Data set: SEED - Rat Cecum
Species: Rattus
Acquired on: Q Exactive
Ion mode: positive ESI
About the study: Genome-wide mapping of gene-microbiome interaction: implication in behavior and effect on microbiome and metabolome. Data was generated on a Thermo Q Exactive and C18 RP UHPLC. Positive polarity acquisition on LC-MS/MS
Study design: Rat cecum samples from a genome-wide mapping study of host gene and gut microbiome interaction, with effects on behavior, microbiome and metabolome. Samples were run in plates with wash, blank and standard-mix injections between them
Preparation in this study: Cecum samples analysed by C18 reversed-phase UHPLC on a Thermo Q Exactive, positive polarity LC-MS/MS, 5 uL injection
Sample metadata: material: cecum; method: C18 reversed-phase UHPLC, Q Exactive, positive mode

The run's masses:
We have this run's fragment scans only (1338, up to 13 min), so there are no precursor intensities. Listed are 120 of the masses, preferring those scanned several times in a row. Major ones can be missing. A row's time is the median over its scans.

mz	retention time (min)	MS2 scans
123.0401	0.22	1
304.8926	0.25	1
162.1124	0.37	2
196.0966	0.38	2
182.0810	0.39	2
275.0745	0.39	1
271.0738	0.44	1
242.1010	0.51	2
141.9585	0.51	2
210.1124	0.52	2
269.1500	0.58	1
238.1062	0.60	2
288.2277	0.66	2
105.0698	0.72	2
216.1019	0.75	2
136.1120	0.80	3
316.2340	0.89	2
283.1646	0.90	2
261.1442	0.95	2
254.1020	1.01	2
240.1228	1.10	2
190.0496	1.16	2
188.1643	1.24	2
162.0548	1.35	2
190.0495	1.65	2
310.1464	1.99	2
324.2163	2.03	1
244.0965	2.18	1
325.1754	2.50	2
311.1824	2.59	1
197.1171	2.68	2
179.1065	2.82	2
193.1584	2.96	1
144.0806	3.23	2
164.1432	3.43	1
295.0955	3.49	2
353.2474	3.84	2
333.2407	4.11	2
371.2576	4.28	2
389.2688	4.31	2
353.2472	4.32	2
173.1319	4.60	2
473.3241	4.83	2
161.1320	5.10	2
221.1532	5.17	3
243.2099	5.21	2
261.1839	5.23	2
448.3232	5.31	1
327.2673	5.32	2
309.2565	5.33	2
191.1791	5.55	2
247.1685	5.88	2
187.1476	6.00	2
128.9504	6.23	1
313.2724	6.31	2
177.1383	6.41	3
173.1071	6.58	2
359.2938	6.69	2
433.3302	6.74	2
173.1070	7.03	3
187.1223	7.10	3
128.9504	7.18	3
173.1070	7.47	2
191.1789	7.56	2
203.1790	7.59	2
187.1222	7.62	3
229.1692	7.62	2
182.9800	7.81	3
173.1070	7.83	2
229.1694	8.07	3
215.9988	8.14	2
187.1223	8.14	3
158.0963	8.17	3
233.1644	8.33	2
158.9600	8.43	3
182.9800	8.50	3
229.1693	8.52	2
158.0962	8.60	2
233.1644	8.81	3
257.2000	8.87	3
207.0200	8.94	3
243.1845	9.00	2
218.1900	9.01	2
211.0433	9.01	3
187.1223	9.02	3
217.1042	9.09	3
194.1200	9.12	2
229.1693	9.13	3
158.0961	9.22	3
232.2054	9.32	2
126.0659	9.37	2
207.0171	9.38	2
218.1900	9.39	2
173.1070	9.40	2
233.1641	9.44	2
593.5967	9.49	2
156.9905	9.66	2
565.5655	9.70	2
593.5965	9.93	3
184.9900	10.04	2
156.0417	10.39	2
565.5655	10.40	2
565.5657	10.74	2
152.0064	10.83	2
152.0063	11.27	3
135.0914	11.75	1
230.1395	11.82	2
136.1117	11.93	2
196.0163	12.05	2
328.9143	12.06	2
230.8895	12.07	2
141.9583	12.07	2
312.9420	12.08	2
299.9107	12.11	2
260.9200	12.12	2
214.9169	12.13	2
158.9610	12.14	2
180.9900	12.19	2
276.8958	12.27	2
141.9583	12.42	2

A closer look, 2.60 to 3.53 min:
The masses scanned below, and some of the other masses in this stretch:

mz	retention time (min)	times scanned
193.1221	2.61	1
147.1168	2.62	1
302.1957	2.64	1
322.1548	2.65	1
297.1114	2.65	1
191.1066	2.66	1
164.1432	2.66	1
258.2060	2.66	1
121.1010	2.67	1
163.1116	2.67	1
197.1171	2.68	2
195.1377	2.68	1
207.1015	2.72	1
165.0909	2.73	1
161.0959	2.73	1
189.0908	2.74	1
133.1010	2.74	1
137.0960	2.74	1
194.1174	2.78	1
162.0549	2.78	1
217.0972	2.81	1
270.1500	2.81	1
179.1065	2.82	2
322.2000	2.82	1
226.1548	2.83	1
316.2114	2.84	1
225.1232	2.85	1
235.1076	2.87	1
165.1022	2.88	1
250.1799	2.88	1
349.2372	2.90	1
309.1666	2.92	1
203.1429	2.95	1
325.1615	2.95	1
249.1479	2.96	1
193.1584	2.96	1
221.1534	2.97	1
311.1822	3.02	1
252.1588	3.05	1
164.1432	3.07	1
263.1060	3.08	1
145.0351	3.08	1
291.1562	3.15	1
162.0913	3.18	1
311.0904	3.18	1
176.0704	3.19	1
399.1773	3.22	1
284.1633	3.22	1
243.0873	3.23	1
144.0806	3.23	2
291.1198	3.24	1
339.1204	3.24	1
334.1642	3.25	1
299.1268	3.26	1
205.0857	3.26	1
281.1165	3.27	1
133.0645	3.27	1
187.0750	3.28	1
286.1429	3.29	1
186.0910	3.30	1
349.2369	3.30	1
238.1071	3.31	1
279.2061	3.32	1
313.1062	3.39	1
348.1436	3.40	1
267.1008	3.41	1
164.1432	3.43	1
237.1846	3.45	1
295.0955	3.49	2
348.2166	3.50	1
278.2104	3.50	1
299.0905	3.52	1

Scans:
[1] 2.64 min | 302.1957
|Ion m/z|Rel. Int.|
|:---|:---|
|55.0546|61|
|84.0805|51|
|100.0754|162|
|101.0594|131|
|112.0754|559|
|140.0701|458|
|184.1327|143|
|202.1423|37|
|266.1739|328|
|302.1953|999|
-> Likely formula C15H27NO5 ([M+H]+, ion C15H28NO5+). (p = 0.93).
Assigned peaks:
- 55.0546 C4H7+
- 84.0805 C5H10N+
- 100.0754 C5H10NO+
- 101.0594 C5H9O2+
- 112.0754 C6H10NO+
- 140.0701 C7H10NO2+
- 184.1327 C10H18NO2+
- 266.1739 C15H24NO3+ loss of 2 H2O
- 302.1953 C15H28NO5+ precursor

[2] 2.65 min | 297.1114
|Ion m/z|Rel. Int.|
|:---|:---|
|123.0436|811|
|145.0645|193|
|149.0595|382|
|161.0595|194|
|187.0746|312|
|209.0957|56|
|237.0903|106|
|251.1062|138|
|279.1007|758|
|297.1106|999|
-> The ion is C18H17O4+. (p = 1.00).
Assigned peaks:
- 123.0436 C7H7O2+
- 145.0645 C10H9O+
- 149.0595 C9H9O2+
- 161.0595 C10H9O2+
- 187.0746 C12H11O2+
- 209.0957 C15H13O+ loss of C3H4O3
- 237.0903 C16H13O2+ loss of C2H4O2
- 251.1062 C17H15O2+ loss of CH2O2
- 279.1007 C18H15O3+ loss of H2O
- 297.1106 C18H17O4+ precursor

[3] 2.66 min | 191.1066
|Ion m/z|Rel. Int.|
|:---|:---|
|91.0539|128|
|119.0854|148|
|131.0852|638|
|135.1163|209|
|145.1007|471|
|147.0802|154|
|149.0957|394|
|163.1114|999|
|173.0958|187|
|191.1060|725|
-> The ion is C12H15O2+. (p = 1.00).
Assigned peaks:
- 91.0539 C7H7+
- 119.0854 C9H11+ loss of C3H4O2
- 131.0852 C10H11+ loss of C2H4O2
- 135.1163 C10H15+ loss of C2O2
- 145.1007 C11H13+ loss of CH2O2
- 147.0802 C10H11O+ loss of C2H4O
- 149.0957 C10H13O+ loss of C2H2O
- 163.1114 C11H15O+ loss of CO
- 173.0958 C12H13O+ loss of H2O
- 191.1060 C12H15O2+ precursor

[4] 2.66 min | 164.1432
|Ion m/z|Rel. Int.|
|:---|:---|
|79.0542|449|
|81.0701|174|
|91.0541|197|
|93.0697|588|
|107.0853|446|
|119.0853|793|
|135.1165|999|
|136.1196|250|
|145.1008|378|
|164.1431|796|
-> The ion is C11H18N+. (p = 0.99).
Assigned peaks:
- 79.0542 C6H7+ loss of C5H11N
- 81.0701 C6H9+ loss of C5H9N
- 91.0541 C7H7+ loss of C4H11N
- 93.0697 C7H9+ loss of C4H9N
- 107.0853 C8H11+ loss of C3H7N
- 119.0853 C9H11+ loss of C2H7N
- 135.1165 C10H15+ loss of CH3N
- 164.1431 C11H18N+ precursor

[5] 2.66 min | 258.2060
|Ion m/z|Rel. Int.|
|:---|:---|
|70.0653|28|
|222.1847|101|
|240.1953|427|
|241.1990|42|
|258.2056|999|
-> Likely formula C14H27NO3 ([M+H]+, ion C14H28NO3+). (p = 0.95).
Assigned peaks:
- 70.0653 C4H8N+
- 222.1847 C14H24NO+ loss of 2 H2O
- 240.1953 C14H26NO2+ loss of H2O
- 258.2056 C14H28NO3+ precursor
Structure candidates for C14H27NO3 [M+H]+, most likely first:
- CC1NC(CCCCCCCC(=O)O)CCC1O, p=21%
- other, p=79%

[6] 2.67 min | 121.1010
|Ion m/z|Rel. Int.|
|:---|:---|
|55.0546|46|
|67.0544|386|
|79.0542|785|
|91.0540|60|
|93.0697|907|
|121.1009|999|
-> The ion is C9H13+. (p = 1.00).
Assigned peaks:
- 55.0546 C4H7+ loss of C5H6
- 67.0544 C5H7+ loss of C4H6
- 79.0542 C6H7+ loss of C3H6
- 91.0540 C7H7+ loss of C2H6
- 93.0697 C7H9+ loss of C2H4
- 121.1009 C9H13+ precursor

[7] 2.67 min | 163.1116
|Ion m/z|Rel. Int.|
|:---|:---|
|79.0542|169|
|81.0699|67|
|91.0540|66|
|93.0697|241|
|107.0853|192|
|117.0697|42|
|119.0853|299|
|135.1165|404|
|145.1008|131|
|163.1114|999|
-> The ion is C11H15O+. (p = 1.00).
Assigned peaks:
- 79.0542 C6H7+ loss of C5H8O
- 81.0699 C6H9+ loss of C5H6O
- 91.0540 C7H7+ loss of C4H8O
- 93.0697 C7H9+ loss of C4H6O
- 107.0853 C8H11+ loss of C3H4O
- 117.0697 C9H9+ loss of C2H6O
- 119.0853 C9H11+ loss of C2H4O
- 135.1165 C10H15+ loss of CO
- 145.1008 C11H13+ loss of H2O
- 163.1114 C11H15O+ precursor

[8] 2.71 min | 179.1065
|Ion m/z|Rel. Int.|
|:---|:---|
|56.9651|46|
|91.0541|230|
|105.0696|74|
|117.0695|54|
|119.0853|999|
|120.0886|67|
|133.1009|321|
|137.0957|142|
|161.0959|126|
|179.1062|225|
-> Level 3: related to the [M+H-H2O]+ ion of 3-hydroxy-4,6-nonadienoic acid, CCC=CC=CC(O)CC(=O)O, with +C2H2 (+26.0157 Da). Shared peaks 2, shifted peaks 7. Ion formula C11H15O2+. Probably C2H2 more (two carbons and a double bond); the site is not known. Treat the relationship as a lead only.
Assigned peaks:
- 91.0541 C7H7+ loss of C4H8O2
- 105.0696 C8H9+ loss of C3H6O2
- 117.0695 C9H9+ loss of C2H6O2
- 119.0853 C9H11+ loss of C2H4O2
- 133.1009 C10H13+ loss of CH2O2
- 137.0957 C9H13O+ loss of C2H2O
- 161.0959 C11H13O+ loss of H2O
- 179.1062 C11H15O2+ precursor

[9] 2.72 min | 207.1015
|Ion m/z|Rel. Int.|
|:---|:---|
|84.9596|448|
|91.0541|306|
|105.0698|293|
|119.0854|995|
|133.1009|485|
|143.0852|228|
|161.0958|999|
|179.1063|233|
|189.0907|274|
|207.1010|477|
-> Level 3: related to the [M+H]+ ion of 2-Methyl-3-methoxy-4-phenylbutyric acid, COC(Cc1ccccc1)C(C)C(=O)O, with -H2 (-2.0157 Da). 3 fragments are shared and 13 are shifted. That gives C12H14O3 ([M+H]+). Treat the relationship as a lead only.
Assigned peaks:
- 91.0541 C7H7+
- 105.0698 C8H9+
- 119.0854 C9H11+ loss of C3H4O3
- 133.1009 C10H13+ loss of C2H2O3
- 143.0852 C11H11+ loss of CH2O2 + H2O
- 161.0958 C11H13O+ loss of CH2O2
- 179.1063 C11H15O2+ loss of CO
- 189.0907 C12H13O2+ loss of H2O
- 207.1010 C12H15O3+ precursor

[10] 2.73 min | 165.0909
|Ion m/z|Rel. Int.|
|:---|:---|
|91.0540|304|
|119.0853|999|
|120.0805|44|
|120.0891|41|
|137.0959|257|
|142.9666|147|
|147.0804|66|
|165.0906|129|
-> The ion is C10H13O2+. (p = 1.00).
Assigned peaks:
- 91.0540 C7H7+ loss of C3H6O2
- 119.0853 C9H11+ loss of CH2O2
- 137.0959 C9H13O+ loss of CO
- 147.0804 C10H11O+ loss of H2O
- 165.0906 C10H13O2+ precursor

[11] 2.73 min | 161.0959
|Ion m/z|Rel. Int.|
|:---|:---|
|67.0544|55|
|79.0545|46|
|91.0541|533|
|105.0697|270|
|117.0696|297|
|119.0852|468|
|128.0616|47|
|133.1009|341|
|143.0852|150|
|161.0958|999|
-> The ion is C11H13O+. (p = 1.00).
Assigned peaks:
- 67.0544 C5H7+ loss of C6H6O
- 79.0545 C6H7+ loss of C5H6O
- 91.0541 C7H7+ loss of C4H6O
- 105.0697 C8H9+ loss of C3H4O
- 117.0696 C9H9+ loss of C2H4O
- 119.0852 C9H11+ loss of C2H2O
- 133.1009 C10H13+ loss of CO
- 143.0852 C11H11+ loss of H2O
- 161.0958 C11H13O+ precursor

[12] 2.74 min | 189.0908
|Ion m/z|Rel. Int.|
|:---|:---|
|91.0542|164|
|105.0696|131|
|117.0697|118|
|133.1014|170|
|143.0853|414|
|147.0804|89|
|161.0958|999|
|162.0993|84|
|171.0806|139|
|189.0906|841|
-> Elutes with scan 9, and together they fit one molecule, C12H14O3, as [M+H]+ there and [M+H-H2O]+ here. So this ion is probably C12H13O2+.
Assigned peaks:
- 91.0542 C7H7+ loss of C5H6O2
- 105.0696 C8H9+ loss of C4H4O2
- 117.0697 C9H9+ loss of C3H4O2
- 133.1014 C10H13+ loss of C2O2
- 143.0853 C11H11+ loss of CH2O2
- 147.0804 C10H11O+ loss of C2H2O
- 161.0958 C11H13O+ loss of CO
- 171.0806 C12H11O+ loss of H2O
- 189.0906 C12H13O2+ precursor

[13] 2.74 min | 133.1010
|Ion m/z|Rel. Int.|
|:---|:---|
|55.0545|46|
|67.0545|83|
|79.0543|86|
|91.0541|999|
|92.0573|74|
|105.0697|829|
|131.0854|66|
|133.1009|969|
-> The ion is C10H13+. (p = 1.00).
Assigned peaks:
- 55.0545 C4H7+ loss of C6H6
- 67.0545 C5H7+ loss of C5H6
- 79.0543 C6H7+ loss of C4H6
- 91.0541 C7H7+ loss of C3H6
- 105.0697 C8H9+ loss of C2H4
- 133.1009 C10H13+ precursor

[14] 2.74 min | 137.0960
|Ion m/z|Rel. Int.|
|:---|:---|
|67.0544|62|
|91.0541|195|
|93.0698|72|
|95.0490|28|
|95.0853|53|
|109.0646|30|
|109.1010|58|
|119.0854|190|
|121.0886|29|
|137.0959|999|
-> The ion is C9H13O+. (p = 1.00).
Assigned peaks:
- 67.0544 C5H7+ loss of C4H6O
- 91.0541 C7H7+ loss of C2H6O
- 93.0698 C7H9+ loss of C2H4O
- 95.0490 C6H7O+ loss of C3H6
- 95.0853 C7H11+ loss of C2H2O
- 109.0646 C7H9O+ loss of C2H4
- 109.1010 C8H13+ loss of CO
- 119.0854 C9H11+ loss of H2O
- 137.0959 C9H13O+ precursor

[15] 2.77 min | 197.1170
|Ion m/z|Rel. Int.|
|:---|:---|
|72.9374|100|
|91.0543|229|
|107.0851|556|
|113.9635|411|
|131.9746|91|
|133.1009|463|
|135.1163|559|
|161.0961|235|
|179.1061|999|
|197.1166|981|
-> Level 3: C11H16O3 | [M+H]+ | Loliolide or isomer | CC1(C)CC(O)CC2(C)OC(=O)C=C12.
Assigned peaks:
- 91.0543 C7H7+
- 107.0851 C8H11+ loss of C3H6O3
- 133.1009 C10H13+ loss of CH2O2 + H2O
- 135.1163 C10H15+ loss of CH2O3
- 161.0961 C11H13O+ loss of 2 H2O
- 179.1061 C11H15O2+ loss of H2O
- 197.1166 C11H17O3+ precursor

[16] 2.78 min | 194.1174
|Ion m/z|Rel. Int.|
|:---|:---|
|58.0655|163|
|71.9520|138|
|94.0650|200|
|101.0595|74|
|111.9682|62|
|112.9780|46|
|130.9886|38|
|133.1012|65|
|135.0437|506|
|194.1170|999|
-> The ion is C11H16NO2+. (p = 1.00).
Assigned peaks:
- 58.0655 C3H8N+
- 94.0650 C6H8N+
- 101.0595 C5H9O2+ loss of C6H7N
- 133.1012 C10H13+ loss of CH3NO2
- 135.0437 C8H7O2+ loss of C3H9N
- 194.1170 C11H16NO2+ precursor
Structure candidates for C11H16NO2 [M]+, most likely first:
- (4-carboxyphenyl)methyl-trimethylazanium, C[N+](C)(C)Cc1ccc(C(=O)O)cc1, p=18%
- (3-carboxyphenyl)methyl-trimethylazanium, C[N+](C)(C)Cc1cccc(C(=O)O)c1, p=4%
- other, p=78%

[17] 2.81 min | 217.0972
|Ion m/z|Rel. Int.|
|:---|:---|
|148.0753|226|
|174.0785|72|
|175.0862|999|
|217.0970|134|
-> Precursor ion composition C12H13N2O2+; no structure assigned.
Assigned peaks:
- 148.0753 C9H10NO+ loss of C3H3NO
- 175.0862 C10H11N2O+ loss of C2H2O
- 217.0970 C12H13N2O2+ precursor

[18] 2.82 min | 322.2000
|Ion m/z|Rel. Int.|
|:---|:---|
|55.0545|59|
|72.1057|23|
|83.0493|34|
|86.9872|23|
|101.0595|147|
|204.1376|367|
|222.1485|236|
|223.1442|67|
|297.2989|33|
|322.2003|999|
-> The ion is C18H28NO4+. (p = 1.00).
Assigned peaks:
- 55.0545 C4H7+
- 83.0493 C5H7O+
- 101.0595 C5H9O2+
- 204.1376 C13H18NO+
- 222.1485 C13H20NO2+
- 322.2003 C18H28NO4+ precursor

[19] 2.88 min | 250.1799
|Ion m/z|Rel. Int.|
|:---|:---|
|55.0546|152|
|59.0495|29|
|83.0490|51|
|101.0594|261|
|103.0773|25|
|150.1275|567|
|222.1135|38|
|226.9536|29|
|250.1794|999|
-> The ion is C15H24NO2+. (p = 1.00).
Assigned peaks:
- 55.0546 C4H7+
- 59.0495 C3H7O+
- 83.0490 C5H7O+
- 101.0594 C5H9O2+
- 150.1275 C10H16N+
- 250.1794 C15H24NO2+ precursor

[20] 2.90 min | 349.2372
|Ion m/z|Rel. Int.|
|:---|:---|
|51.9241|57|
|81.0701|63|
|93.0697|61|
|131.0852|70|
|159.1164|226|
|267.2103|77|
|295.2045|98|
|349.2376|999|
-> The ion is C21H33O4+. (p = 0.93).
Assigned peaks:
- 81.0701 C6H9+
- 93.0697 C7H9+
- 131.0852 C10H11+
- 159.1164 C12H15+
- 267.2103 C20H27+
- 295.2045 C21H27O+ loss of 3 H2O
- 349.2376 C21H33O4+ precursor
Structure candidates for C21H32O4 [M+H]+, most likely first:
- COC(=O)OC1CCC2C3CCC4CC(=O)CCC4(C)C3CCC12C, p=11%
- CC(=O)C1(O)CCC2C3CC(O)C4CC(=O)CCC4(C)C3CCC21C, p=7%
- CC12CCC3C(CCC4CC(O)CCC43C)C1C(CC(=O)O)CC2=O, p=6%
- CC12CCC3C(CCC4C(CC(=O)O)C(=O)CCC43C)C1CCC2O, p=6%
- other, p=70%

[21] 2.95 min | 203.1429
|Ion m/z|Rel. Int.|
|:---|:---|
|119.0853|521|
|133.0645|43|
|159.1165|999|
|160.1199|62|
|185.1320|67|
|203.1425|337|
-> The ion is C14H19O+. (p = 0.99).
Assigned peaks:
- 119.0853 C9H11+ loss of C5H8O
- 133.0645 C9H9O+ loss of C5H10
- 159.1165 C12H15+ loss of C2H4O
- 185.1320 C14H17+ loss of H2O
- 203.1425 C14H19O+ precursor

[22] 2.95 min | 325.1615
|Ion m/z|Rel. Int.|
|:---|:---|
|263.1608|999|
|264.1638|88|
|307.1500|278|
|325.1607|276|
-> Likely formula C15H26O6 ([M+Na]+, ion C15H26NaO6+). (p = 0.99).
Assigned peaks:
- 263.1608 C14H24NaO3+ loss of CH2O3
- 307.1500 C15H24NaO5+ loss of H2O
- 325.1607 C15H26NaO6+ precursor

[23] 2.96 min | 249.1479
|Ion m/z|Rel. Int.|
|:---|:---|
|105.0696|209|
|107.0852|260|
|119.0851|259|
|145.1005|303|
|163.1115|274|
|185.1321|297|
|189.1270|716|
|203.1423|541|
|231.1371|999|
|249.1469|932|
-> The ion is C15H21O3+. (p = 1.00).
Assigned peaks:
- 105.0696 C8H9+
- 107.0852 C8H11+
- 119.0851 C9H11+
- 145.1005 C11H13+
- 163.1115 C11H15O+ loss of C4H6O2
- 185.1321 C14H17+ loss of CH2O2 + H2O
- 189.1270 C13H17O+ loss of C2H4O2
- 203.1423 C14H19O+ loss of CH2O2
- 231.1371 C15H19O2+ loss of H2O
- 249.1469 C15H21O3+ precursor

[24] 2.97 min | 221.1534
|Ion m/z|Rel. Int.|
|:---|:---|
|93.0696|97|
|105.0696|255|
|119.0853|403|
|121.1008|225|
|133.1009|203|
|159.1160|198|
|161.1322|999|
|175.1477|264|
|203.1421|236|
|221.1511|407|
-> The ion is C14H21O2+. (p = 1.00).
Assigned peaks:
- 93.0696 C7H9+
- 105.0696 C8H9+
- 119.0853 C9H11+
- 121.1008 C9H13+
- 133.1009 C10H13+ loss of C4H8O2
- 159.1160 C12H15+ loss of C2H6O2
- 161.1322 C12H17+ loss of C2H4O2
- 175.1477 C13H19+ loss of CH2O2
- 203.1421 C14H19O+ loss of H2O
- 221.1511 C14H21O2+ precursor

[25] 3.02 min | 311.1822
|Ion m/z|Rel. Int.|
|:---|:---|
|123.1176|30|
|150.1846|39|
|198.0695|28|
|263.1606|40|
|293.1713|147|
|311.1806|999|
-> The ion is C15H28NaO5+. (p = 0.95).
Assigned peaks:
- 123.1176 C9H15+
- 263.1606 C14H24NaO3+ loss of CH4O2
- 293.1713 C15H26NaO4+ loss of H2O
- 311.1806 C15H28NaO5+ precursor

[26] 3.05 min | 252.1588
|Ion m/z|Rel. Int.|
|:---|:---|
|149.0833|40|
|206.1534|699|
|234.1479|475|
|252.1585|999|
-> Likely formula C14H21NO3 ([M+H]+, ion C14H22NO3+). (p = 0.93).
Assigned peaks:
- 206.1534 C13H20NO+ loss of CH2O2
- 234.1479 C14H20NO2+ loss of H2O
- 252.1585 C14H22NO3+ precursor
Structure candidates for C14H21NO3 [M+H]+, most likely first:
- CC(C)CC(NCCc1ccc(O)cc1)C(=O)O, p=10%
- 8-(5-hydroxy-6-methyl-2-pyridinyl)octanoic acid, Cc1nc(CCCCCCCC(=O)O)ccc1O, p=6%
- 2-[(2-hydroxy-2-phenylethyl)amino]-4-methylpentanoic acid, CC(C)CC(NCC(O)c1ccccc1)C(=O)O, p=5%
- other, p=79%

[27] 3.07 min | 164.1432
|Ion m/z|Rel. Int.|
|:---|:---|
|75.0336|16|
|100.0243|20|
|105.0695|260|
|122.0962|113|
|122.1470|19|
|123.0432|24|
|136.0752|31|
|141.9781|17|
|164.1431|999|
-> Likely formula C11H17N ([M+H]+, ion C11H18N+). (p = 0.97).
Assigned peaks:
- 105.0695 C8H9+ loss of C3H9N
- 122.0962 C8H12N+ loss of C3H6
- 164.1431 C11H18N+ precursor
Structure candidates for C11H17N [M+H]+, most likely first:
- N-(2-phenylethyl)propan-2-amine, CC(C)NCCc1ccccc1, p=21%
- other, p=79%

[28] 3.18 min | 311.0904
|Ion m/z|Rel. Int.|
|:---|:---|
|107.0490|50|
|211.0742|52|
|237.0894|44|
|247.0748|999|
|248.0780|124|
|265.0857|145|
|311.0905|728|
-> Likely formula C18H14O5 ([M+H]+, ion C18H15O5+). (p = 0.96).
Assigned peaks:
- 107.0490 C7H7O+
- 211.0742 C14H11O2+
- 237.0894 C16H13O2+ loss of C2H2O3
- 247.0748 C17H11O2+ loss of CH2O2 + H2O
- 265.0857 C17H13O3+ loss of CH2O2
- 311.0905 C18H15O5+ precursor

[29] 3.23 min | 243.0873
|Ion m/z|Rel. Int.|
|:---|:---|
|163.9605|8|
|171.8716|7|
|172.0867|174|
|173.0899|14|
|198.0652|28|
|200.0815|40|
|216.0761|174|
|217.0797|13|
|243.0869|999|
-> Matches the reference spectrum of lumichrome. Formula C12H10N4O2, ion [M+H]+, structure Cc1cc2nc3[nH]c(=O)[nH]c(=O)c3nc2cc1C.
Assigned peaks:
- 172.0867 C10H10N3+ loss of C2HNO2
- 198.0652 C11H8N3O+ loss of CH3NO
- 200.0815 C11H10N3O+ loss of HNCO
- 216.0761 C11H10N3O2+ loss of HCN
- 243.0869 C12H11N4O2+ precursor

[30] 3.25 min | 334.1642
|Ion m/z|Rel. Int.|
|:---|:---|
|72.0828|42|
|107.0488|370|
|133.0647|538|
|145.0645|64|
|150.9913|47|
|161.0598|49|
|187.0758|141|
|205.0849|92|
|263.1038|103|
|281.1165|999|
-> Likely formula C18H20O5 ([M+NH4]+, ion C18H24NO5+). (p = 0.98).
Assigned peaks:
- 107.0488 C7H7O+
- 133.0647 C9H9O+
- 145.0645 C10H9O+
- 161.0598 C10H9O2+
- 187.0758 C12H11O2+
- 205.0849 C12H13O3+
- 281.1165 C18H17O3+ loss of 2 H2O + NH3

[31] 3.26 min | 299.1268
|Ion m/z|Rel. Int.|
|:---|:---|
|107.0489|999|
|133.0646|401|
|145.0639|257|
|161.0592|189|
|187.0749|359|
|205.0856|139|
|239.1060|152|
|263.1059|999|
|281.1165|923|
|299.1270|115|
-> Elutes with scan 30, and the two masses fit one molecule, C18H20O5, as [M+NH4]+ there and [M+H-H2O]+ here. Going by this scan only: Neutral formula C18H18O4 ([M+H]+); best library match Enterolactone, SMILES O=C1OCC(Cc2cccc(O)c2)C1Cc1cccc(O)c1.
Assigned peaks:
- 107.0489 C7H7O+
- 133.0646 C9H9O+
- 145.0639 C10H9O+
- 161.0592 C10H9O2+
- 187.0749 C12H11O2+
- 205.0856 C12H13O3+ loss of C6H6O
- 239.1060 C16H15O2+ loss of C2H4O2
- 263.1059 C18H15O2+ loss of 2 H2O
- 281.1165 C18H17O3+ loss of H2O
- 299.1270 C18H19O4+ precursor

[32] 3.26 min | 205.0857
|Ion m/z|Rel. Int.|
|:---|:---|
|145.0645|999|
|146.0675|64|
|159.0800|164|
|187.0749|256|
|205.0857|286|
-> The ion is C12H13O3+. (p = 1.00).
Assigned peaks:
- 145.0645 C10H9O+ loss of C2H4O2
- 159.0800 C11H11O+ loss of CH2O2
- 187.0749 C12H11O2+ loss of H2O
- 205.0857 C12H13O3+ precursor

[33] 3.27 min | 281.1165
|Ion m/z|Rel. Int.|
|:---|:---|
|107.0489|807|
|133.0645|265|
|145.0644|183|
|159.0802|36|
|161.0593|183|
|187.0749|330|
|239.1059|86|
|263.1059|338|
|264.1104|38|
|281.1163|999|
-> Appears at about the same time as scan 31, and the two masses fit one molecule, C18H18O4, as [M+H]+ there and [M+H-H2O]+ here. That would make the ion C18H17O3+.
Assigned peaks:
- 107.0489 C7H7O+
- 133.0645 C9H9O+
- 145.0644 C10H9O+
- 159.0802 C11H11O+
- 161.0593 C10H9O2+
- 187.0749 C12H11O2+ loss of C6H6O
- 239.1059 C16H15O2+ loss of C2H2O
- 263.1059 C18H15O2+ loss of H2O
- 281.1163 C18H17O3+ precursor

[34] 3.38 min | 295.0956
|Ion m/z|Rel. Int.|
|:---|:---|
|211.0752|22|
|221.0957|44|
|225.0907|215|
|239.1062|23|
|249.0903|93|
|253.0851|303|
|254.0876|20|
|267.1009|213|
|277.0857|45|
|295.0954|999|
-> The ion is C18H15O4+. (p = 1.00).
Assigned peaks:
- 211.0752 C14H11O2+ loss of C4H4O2
- 221.0957 C16H13O+ loss of C2H2O3
- 225.0907 C15H13O2+ loss of C3H2O2
- 239.1062 C16H15O2+ loss of C2O2
- 249.0903 C17H13O2+ loss of CH2O2
- 253.0851 C16H13O3+ loss of C2H2O
- 267.1009 C17H15O3+ loss of CO
- 277.0857 C18H13O3+ loss of H2O
- 295.0954 C18H15O4+ precursor

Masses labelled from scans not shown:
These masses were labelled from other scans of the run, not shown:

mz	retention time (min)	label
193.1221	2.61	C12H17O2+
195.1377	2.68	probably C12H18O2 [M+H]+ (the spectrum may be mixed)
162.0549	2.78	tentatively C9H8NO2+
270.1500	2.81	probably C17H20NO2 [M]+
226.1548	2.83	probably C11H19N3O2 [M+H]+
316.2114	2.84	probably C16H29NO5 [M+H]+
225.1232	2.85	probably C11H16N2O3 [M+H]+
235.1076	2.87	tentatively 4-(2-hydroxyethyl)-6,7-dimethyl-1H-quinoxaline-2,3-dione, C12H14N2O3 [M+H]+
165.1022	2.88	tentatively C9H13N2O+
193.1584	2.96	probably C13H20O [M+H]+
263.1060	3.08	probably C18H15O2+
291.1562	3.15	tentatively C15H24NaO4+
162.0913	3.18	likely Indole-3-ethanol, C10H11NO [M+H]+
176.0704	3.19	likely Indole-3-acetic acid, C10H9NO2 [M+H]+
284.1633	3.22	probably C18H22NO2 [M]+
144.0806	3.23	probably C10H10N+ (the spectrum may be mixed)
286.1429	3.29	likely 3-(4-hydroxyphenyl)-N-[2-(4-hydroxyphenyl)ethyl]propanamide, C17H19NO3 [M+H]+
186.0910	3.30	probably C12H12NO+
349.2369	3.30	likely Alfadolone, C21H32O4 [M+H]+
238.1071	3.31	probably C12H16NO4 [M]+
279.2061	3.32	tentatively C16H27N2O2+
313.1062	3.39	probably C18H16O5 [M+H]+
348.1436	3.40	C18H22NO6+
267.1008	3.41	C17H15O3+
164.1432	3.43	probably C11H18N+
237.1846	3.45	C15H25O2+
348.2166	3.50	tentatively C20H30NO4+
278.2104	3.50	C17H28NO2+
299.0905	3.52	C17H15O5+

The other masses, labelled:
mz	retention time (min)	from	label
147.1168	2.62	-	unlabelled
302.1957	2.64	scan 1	probably C15H27NO5 [M+H]+
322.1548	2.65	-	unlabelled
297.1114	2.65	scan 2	C18H17O4+
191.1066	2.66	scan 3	C12H15O2+
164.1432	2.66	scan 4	C11H18N+
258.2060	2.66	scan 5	probably C14H27NO3 [M+H]+
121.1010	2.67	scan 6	C9H13+
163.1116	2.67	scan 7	C11H15O+
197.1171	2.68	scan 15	tentatively Loliolide or an isomer, C11H16O3 [M+H]+
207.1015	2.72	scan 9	probably C12H14O3 [M+H]+
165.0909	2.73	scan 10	C10H13O2+
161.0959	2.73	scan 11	C11H13O+
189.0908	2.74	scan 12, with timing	probably [M+H-H2O]+ of the molecule that gives 207.1015 (C12H14O3)
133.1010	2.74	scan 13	C10H13+
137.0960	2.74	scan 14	C9H13O+
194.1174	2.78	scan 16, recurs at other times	C11H16NO2+ (perhaps background, or a peak's tail)
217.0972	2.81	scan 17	C12H13N2O2+
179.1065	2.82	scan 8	C11H15O2+
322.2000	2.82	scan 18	C18H28NO4+
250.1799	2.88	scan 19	C15H24NO2+
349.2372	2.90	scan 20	C21H33O4+
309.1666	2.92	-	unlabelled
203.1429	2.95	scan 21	C14H19O+
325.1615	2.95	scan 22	probably C15H26O6 [M+Na]+
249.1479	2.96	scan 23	C15H21O3+
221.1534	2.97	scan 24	C14H21O2+
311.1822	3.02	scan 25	C15H28NaO5+
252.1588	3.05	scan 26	probably C14H21NO3 [M+H]+
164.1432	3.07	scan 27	probably C11H17N [M+H]+
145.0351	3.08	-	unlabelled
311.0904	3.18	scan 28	probably C18H14O5 [M+H]+
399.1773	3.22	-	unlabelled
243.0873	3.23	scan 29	putatively lumichrome, C12H10N4O2 [M+H]+
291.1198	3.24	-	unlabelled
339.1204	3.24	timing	probably [M+Na]+ of the molecule that gives 334.1642 (C18H20O5)
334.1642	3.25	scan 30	probably C18H20O5 [M+NH4]+
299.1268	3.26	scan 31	putatively Enterolactone, C18H18O4 [M+H]+
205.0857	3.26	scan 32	C12H13O3+
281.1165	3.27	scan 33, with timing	probably [M+H-H2O]+ of the molecule that gives 299.1268 (putatively Enterolactone)
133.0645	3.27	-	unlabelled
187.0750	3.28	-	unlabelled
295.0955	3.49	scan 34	C18H15O4+

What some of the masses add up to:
- At 2.72 min, 2 masses probably come from one molecule, C12H14O3: 207.1015 [M+H]+ and 189.0908 [M+H-H2O]+.
- At 3.25 min, 2 masses probably come from one molecule, C18H20O5: 334.1642 [M+NH4]+ and 339.1204 [M+Na]+.
- At 3.26 min, 2 masses probably come from one molecule, putatively Enterolactone (C18H18O4): 299.1268 [M+H]+ and 281.1165 [M+H-H2O]+.